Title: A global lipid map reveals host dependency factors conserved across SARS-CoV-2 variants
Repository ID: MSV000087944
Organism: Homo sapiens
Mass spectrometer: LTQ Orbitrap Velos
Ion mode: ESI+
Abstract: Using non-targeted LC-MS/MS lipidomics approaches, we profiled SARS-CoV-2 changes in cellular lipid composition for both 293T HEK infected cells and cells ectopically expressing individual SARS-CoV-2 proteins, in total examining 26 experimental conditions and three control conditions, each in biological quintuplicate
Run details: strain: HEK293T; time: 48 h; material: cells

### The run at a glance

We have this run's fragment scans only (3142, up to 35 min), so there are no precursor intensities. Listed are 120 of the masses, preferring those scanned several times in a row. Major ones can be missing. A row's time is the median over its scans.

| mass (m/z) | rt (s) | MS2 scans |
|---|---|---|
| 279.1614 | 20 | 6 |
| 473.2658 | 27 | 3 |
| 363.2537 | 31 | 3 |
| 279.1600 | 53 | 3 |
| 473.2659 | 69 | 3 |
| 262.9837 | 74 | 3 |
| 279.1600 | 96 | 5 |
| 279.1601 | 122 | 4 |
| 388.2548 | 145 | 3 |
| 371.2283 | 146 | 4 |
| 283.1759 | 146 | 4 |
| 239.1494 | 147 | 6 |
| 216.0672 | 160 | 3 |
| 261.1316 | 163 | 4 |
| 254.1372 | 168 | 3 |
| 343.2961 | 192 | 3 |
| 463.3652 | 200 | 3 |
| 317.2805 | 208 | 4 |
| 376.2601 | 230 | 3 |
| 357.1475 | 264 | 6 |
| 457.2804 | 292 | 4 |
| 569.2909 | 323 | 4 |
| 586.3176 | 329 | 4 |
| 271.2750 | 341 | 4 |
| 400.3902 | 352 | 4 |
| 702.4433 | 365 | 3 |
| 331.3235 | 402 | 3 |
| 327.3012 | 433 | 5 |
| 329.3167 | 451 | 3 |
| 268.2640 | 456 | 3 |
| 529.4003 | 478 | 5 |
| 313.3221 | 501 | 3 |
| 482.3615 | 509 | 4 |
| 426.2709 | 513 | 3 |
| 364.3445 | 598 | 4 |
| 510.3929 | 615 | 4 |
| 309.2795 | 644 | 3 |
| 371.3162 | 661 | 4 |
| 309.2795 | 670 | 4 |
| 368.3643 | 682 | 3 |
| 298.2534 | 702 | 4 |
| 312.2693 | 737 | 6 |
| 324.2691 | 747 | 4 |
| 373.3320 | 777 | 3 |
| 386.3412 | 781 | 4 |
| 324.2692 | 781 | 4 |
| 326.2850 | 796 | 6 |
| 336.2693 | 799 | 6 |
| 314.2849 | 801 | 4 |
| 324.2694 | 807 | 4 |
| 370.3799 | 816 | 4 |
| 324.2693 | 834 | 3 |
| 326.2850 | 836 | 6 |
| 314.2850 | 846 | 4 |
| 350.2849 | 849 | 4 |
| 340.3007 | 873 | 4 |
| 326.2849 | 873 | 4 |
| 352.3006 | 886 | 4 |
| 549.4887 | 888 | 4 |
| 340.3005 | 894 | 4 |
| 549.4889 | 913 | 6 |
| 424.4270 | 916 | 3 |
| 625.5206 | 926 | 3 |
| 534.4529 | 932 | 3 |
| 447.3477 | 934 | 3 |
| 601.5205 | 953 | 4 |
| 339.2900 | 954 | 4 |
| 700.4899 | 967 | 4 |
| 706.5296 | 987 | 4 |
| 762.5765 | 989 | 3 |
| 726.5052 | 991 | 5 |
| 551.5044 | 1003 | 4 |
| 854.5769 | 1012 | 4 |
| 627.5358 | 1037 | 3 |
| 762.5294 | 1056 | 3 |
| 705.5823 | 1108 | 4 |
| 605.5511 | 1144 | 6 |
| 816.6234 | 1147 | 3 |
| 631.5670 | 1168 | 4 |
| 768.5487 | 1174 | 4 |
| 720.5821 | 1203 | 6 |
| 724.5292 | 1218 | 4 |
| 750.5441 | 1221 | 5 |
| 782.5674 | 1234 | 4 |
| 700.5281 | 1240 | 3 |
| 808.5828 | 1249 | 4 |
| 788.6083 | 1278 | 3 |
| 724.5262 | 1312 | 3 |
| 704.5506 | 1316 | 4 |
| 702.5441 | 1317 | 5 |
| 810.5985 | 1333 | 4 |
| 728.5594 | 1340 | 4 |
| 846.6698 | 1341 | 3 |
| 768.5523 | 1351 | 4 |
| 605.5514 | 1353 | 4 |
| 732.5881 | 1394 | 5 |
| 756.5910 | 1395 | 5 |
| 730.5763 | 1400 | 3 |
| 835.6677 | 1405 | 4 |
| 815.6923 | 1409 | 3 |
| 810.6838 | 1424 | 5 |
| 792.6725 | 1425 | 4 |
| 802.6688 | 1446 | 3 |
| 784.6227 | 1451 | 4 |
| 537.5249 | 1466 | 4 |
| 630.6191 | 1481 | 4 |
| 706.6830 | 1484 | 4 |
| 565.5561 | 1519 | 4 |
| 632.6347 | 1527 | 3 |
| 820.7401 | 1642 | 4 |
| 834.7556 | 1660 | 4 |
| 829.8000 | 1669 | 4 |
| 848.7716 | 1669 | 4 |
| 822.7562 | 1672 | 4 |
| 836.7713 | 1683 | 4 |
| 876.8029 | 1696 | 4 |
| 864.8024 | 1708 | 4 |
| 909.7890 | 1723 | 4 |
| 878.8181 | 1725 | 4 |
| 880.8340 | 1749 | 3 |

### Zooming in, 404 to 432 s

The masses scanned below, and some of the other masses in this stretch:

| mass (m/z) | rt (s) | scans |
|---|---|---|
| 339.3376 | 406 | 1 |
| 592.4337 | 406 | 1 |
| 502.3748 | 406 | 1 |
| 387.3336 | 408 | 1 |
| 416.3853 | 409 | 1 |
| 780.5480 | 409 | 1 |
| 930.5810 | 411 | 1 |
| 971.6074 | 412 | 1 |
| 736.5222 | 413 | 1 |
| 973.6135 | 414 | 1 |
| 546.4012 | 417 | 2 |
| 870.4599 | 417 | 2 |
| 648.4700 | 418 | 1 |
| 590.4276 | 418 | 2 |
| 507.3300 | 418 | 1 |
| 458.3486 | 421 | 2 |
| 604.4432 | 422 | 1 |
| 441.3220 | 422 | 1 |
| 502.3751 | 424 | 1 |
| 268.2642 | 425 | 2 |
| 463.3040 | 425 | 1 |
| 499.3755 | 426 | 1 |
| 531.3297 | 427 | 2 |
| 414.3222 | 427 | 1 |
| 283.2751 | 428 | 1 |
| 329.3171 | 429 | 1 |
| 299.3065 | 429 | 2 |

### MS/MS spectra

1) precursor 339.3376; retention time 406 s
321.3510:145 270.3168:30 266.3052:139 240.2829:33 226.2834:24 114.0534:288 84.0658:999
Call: The ion is C21H43N2O+. A better scan would help confirm this. Much of the strong signal is not assigned to this ion.

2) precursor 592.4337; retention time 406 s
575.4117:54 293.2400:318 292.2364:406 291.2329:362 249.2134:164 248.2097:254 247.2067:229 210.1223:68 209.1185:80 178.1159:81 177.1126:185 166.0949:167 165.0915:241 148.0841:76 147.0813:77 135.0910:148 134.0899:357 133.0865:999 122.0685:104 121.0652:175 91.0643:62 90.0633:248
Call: Tentative composition C31H60NO9+. The selected precursor is its M+2 isotope peak. (p = 0.51)

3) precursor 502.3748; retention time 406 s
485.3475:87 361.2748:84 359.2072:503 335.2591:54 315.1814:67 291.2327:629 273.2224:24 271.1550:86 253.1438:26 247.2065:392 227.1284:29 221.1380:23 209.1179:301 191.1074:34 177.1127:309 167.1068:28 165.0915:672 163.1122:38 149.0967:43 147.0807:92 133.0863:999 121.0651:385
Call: [M+NH4]+ of C27H48O7; a weak lead is CCCCCCCCCc1ccc(OCCOCCOCCOCCOCCOCCO)cc1 or something close to it. (p = 0.52).
Chance of each structure for C27H48O7 [M+NH4]+: CCCCCCCCCc1ccc(OCCOCCOCCOCCOCCOCCO)cc1 (0.37) | CCCCCCC(C)(C)c1ccc(OCCOCCOCCOCCOCCOCCO)cc1 (0.29) | CCC(C)CCC(CC)c1ccc(OCCOCCOCCOCCOCCOCCO)cc1 (0.04) | something else (0.30)

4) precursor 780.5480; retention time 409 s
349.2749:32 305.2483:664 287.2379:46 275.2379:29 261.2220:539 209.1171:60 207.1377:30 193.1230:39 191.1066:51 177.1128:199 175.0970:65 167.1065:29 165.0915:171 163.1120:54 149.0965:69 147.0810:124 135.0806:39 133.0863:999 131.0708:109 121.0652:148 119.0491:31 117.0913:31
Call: Ion C40H78NO13+, likely [M+NH4]+ of C40H74O13; structure open. (p = 0.92).
Chance of each structure for C40H74O13 [M+NH4]+: CCCCCCCCCCc1ccc(OCCOCCOCCOCCOCCOCCOCCOCCOCCOCCOCCOCCO)cc1 (in silico) (0.21) | CCCCCCCCCc1cc(C)ccc1OCCOCCOCCOCCOCCOCCOCCOCCOCCOCCOCCOCCO (0.03) | something else (0.76)

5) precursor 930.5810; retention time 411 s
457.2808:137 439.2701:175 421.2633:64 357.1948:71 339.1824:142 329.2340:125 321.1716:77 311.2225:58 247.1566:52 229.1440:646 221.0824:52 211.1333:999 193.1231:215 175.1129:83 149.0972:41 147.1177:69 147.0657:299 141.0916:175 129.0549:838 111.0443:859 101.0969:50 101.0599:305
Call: Ion C48H84NO16+, likely [M+NH4]+ of C48H80O16; structure open. (p = 0.75)

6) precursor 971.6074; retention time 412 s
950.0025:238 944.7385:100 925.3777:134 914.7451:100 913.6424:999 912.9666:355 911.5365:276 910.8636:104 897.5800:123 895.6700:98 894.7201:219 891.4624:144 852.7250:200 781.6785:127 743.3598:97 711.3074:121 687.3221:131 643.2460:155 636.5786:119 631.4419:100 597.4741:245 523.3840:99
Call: Tentative composition C50H87N2O16+. This ion alone may not settle the call. Much of the strong signal is not assigned to this ion.

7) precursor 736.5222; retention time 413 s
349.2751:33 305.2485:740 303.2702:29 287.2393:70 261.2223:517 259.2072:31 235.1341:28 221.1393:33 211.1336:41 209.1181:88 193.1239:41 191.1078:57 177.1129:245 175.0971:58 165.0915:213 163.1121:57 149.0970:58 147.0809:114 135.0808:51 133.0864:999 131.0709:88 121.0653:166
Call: Ion C38H74NO12+, likely [M+NH4]+ of C38H70O12; structure open. (p = 0.86).
Chance of each structure for C38H70O12 [M+NH4]+: CCCCCCCCCCc1ccc(OCCOCCOCCOCCOCCOCCOCCOCCOCCOCCOCCO)cc1 (in silico) (0.21) | something else (0.79)

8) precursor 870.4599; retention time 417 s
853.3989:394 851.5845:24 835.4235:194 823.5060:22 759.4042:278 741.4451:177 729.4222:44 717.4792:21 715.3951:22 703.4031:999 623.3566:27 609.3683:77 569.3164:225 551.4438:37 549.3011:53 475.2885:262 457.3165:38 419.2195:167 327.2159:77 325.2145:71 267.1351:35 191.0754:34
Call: Losses from the precursor: H2O + NH3 to 835.4235. Tentative composition C54H64NO9+. A better scan would help confirm this. (p = 0.82)

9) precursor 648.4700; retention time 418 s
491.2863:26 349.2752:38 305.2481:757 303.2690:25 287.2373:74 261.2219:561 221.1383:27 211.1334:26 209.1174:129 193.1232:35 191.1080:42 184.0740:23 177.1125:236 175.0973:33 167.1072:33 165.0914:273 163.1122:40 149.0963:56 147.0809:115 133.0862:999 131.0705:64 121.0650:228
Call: Ion C34H66NO10+, likely [M+NH4]+ of C34H62O10; structure open. (p = 0.96).
Chance of each structure for C34H62O10 [M+NH4]+: CCCCCCCCCCc1ccc(OCCOCCOCCOCCOCCOCCOCCOCCOCCO)cc1 (in silico) (0.15) | something else (0.85)

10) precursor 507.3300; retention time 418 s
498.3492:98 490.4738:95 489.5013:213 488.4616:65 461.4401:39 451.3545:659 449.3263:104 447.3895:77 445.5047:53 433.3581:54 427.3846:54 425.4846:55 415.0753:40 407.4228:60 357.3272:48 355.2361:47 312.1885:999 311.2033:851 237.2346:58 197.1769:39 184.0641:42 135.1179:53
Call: The ion is C27H48NaO7+. This ion alone may not settle the call.

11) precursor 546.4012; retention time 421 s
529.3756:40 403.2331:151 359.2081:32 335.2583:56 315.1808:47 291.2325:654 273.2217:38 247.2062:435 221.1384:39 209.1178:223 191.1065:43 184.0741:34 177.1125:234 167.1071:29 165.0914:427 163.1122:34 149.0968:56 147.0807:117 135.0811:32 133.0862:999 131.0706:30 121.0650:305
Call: [M+NH4]+ of C29H52O8; a weak lead is CCCCCCCCCc1ccc(OCCOCCOCCOCCOCCOCCOCCO)cc1 or something close to it. (p = 0.51).
Chance of each structure for C29H52O8 [M+NH4]+: CCCCCCCCCc1ccc(OCCOCCOCCOCCOCCOCCOCCO)cc1 (0.21) | CCCCCCC(C)(C)c1ccc(OCCOCCOCCOCCOCCOCCOCCO)cc1 (0.17) | something else (0.62)

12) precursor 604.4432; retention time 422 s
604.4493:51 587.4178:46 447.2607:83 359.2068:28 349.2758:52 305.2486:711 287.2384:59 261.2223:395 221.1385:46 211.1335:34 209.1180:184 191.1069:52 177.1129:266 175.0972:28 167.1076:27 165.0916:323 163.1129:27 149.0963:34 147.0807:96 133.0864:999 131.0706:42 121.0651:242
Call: Ion C32H62NO9+, likely [M+NH4]+ of C32H58O9; structure open. (p = 0.93).
Chance of each structure for C32H58O9 [M+NH4]+: CCCCCCCCCCc1ccc(OCCOCCOCCOCCOCCOCCOCCOCCO)cc1 (in silico) (0.07) | CCCCCCCC(C)(C)c1ccc(OCCOCCOCCOCCOCCOCCOCCOCCO)cc1 (in silico) (0.04) | something else (0.89)

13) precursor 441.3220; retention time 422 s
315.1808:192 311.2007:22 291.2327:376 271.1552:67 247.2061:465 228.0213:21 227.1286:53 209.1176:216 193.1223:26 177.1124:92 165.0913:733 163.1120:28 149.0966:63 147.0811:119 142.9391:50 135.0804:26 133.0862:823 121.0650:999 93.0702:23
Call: [M+H]+ of C25H44O6; a weak lead is CCCCCCCCCc1ccc(OCCOCCOCCOCCOCCO)cc1 or something close to it. (p = 0.52).
Chance of each structure for C25H44O6 [M+H]+: CCCCCCCCCc1ccc(OCCOCCOCCOCCOCCO)cc1 (0.21) | CCCCCCC(C)(C)c1ccc(OCCOCCOCCOCCOCCO)cc1 (0.09) | CCC(C)CCC(CC)c1ccc(OCCOCCOCCOCCOCCO)cc1 (0.04) | something else (0.66)

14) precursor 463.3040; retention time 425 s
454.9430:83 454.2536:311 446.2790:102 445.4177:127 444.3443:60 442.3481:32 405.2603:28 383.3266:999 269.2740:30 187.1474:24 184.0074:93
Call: Appears at about the same time as scan 13, and together they fit one molecule, C25H44O6, as [M+H]+ there and [M+Na]+ here. So this ion is probably C25H44NaO6+.

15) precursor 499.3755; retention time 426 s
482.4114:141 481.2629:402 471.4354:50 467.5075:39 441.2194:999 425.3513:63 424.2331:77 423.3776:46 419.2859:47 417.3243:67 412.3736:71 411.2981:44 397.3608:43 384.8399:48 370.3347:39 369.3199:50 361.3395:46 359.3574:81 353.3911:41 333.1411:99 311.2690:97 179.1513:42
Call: The ion is C27H51N2O6+. This ion alone may not settle the call. Much of the strong signal is not assigned to this ion.

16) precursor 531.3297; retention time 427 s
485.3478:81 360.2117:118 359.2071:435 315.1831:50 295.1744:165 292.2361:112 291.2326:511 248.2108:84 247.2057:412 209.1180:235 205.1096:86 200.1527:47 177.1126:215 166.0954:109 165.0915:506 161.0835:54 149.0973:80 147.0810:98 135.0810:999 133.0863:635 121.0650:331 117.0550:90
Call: Low-mass fragments fit 135.0810 C9H11O+, 133.0863 C6H13O3+, 121.0650 C8H9O+, 117.0550 C5H9O3+. Often a marker: 133.0863 (polyethylene glycol unit); isomers are possible.

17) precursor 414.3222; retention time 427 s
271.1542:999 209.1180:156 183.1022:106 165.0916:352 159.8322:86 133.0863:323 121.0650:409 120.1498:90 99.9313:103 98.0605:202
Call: The ion is C23H44NO5+. (p = 1.00)

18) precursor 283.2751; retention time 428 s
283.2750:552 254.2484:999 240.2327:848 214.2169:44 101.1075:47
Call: Ion C17H35N2O+, likely [M+H]+ of C17H34N2O; structure open. (p = 0.88).
Chance of each structure for C17H34N2O [M+H]+: 1-(1,4-diazepan-1-yl)dodecan-1-one, CCCCCCCCCCCC(=O)N1CCCNCC1 (0.10) | N-methyl-N-pyrrolidin-3-yldodecanamide, CCCCCCCCCCCC(=O)N(C)C1CCNC1 (0.04) | something else (0.86)

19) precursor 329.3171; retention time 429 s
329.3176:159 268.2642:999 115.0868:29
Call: Tentative composition C19H41N2O2+. (p = 0.87).
Chance of each structure for C19H40N2O2 [M+H]+: N,N-dimethyl-3-(tetradecanoylamino)propan-1-amine oxide, CCCCCCCCCCCCCC(=O)NCCC[N+](C)(C)[O-] (0.24) | something else (0.76)

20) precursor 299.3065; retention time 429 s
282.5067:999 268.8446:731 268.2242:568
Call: The ion is C18H39N2O+. A better scan would help confirm this. Much of the strong signal is not assigned to this ion.

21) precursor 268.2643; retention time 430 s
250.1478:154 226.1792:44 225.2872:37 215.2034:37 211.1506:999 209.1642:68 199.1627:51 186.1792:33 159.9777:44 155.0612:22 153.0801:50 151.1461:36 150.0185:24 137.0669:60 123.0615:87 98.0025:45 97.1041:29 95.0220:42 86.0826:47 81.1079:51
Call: Tentative composition C17H34NO+. A better scan would help confirm this. Much of the strong signal is not assigned to this ion.

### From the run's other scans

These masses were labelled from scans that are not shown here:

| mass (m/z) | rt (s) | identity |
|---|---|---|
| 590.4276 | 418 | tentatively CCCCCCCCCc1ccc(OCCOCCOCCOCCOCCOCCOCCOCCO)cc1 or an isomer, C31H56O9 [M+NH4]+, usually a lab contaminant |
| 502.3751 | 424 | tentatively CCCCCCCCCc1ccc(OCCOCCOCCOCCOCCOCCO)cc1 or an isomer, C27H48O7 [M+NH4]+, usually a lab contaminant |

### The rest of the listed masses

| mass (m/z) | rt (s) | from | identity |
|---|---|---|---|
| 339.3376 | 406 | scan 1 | probably C21H43N2O+ (the spectrum may be mixed) |
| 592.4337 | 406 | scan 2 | perhaps an isotope peak of C31H60NO9+ |
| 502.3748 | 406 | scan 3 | tentatively CCCCCCCCCc1ccc(OCCOCCOCCOCCOCCOCCO)cc1 or an isomer, C27H48O7 [M+NH4]+, usually a lab contaminant |
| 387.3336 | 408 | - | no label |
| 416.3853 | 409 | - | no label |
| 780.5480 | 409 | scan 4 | probably C40H74O13 [M+NH4]+ |
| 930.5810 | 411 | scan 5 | probably C48H80O16 [M+NH4]+ |
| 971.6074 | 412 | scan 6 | tentatively C50H87N2O16+ (the spectrum may be mixed) |
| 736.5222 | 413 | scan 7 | probably C38H70O12 [M+NH4]+ |
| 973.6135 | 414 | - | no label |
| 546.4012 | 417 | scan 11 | tentatively CCCCCCCCCc1ccc(OCCOCCOCCOCCOCCOCCOCCO)cc1 or an isomer, C29H52O8 [M+NH4]+, usually a lab contaminant |
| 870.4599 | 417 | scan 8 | tentatively C54H64NO9+ |
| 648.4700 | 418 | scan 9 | probably C34H62O10 [M+NH4]+ |
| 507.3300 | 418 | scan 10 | probably C27H48NaO7+ |
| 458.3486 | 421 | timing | probably [M+NH4]+ of the molecule that gives 441.3220 (tentatively CCCCCCCCCc1ccc(OCCOCCOCCOCCOCCO)cc1 or an isomer), usually a lab contaminant |
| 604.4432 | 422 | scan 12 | probably C32H58O9 [M+NH4]+ |
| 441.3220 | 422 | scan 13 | tentatively CCCCCCCCCc1ccc(OCCOCCOCCOCCOCCO)cc1 or an isomer, C25H44O6 [M+H]+, usually a lab contaminant |
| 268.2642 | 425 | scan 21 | tentatively C17H34NO+ (the spectrum may be mixed) |
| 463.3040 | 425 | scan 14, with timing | probably [M+Na]+ of the molecule that gives 441.3220 (tentatively CCCCCCCCCc1ccc(OCCOCCOCCOCCOCCO)cc1 or an isomer), usually a lab contaminant |
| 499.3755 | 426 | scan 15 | probably C27H51N2O6+ (the spectrum may be mixed) |
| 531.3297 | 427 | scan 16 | no label |
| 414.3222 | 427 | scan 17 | C23H44NO5+, in a PEG-type series, so probably a contaminant |
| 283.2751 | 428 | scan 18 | probably C17H34N2O [M+H]+ |
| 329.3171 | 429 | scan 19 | tentatively C19H41N2O2+ |
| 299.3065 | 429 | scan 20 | probably C18H39N2O+ (the spectrum may be mixed) |

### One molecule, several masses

- At 422 s, 3 masses probably come from one molecule, tentatively CCCCCCCCCc1ccc(OCCOCCOCCOCCOCCO)cc1 or an isomer (C25H44O6), usually a lab contaminant: 441.3220 [M+H]+, 463.3040 [M+Na]+ and 458.3486 [M+NH4]+.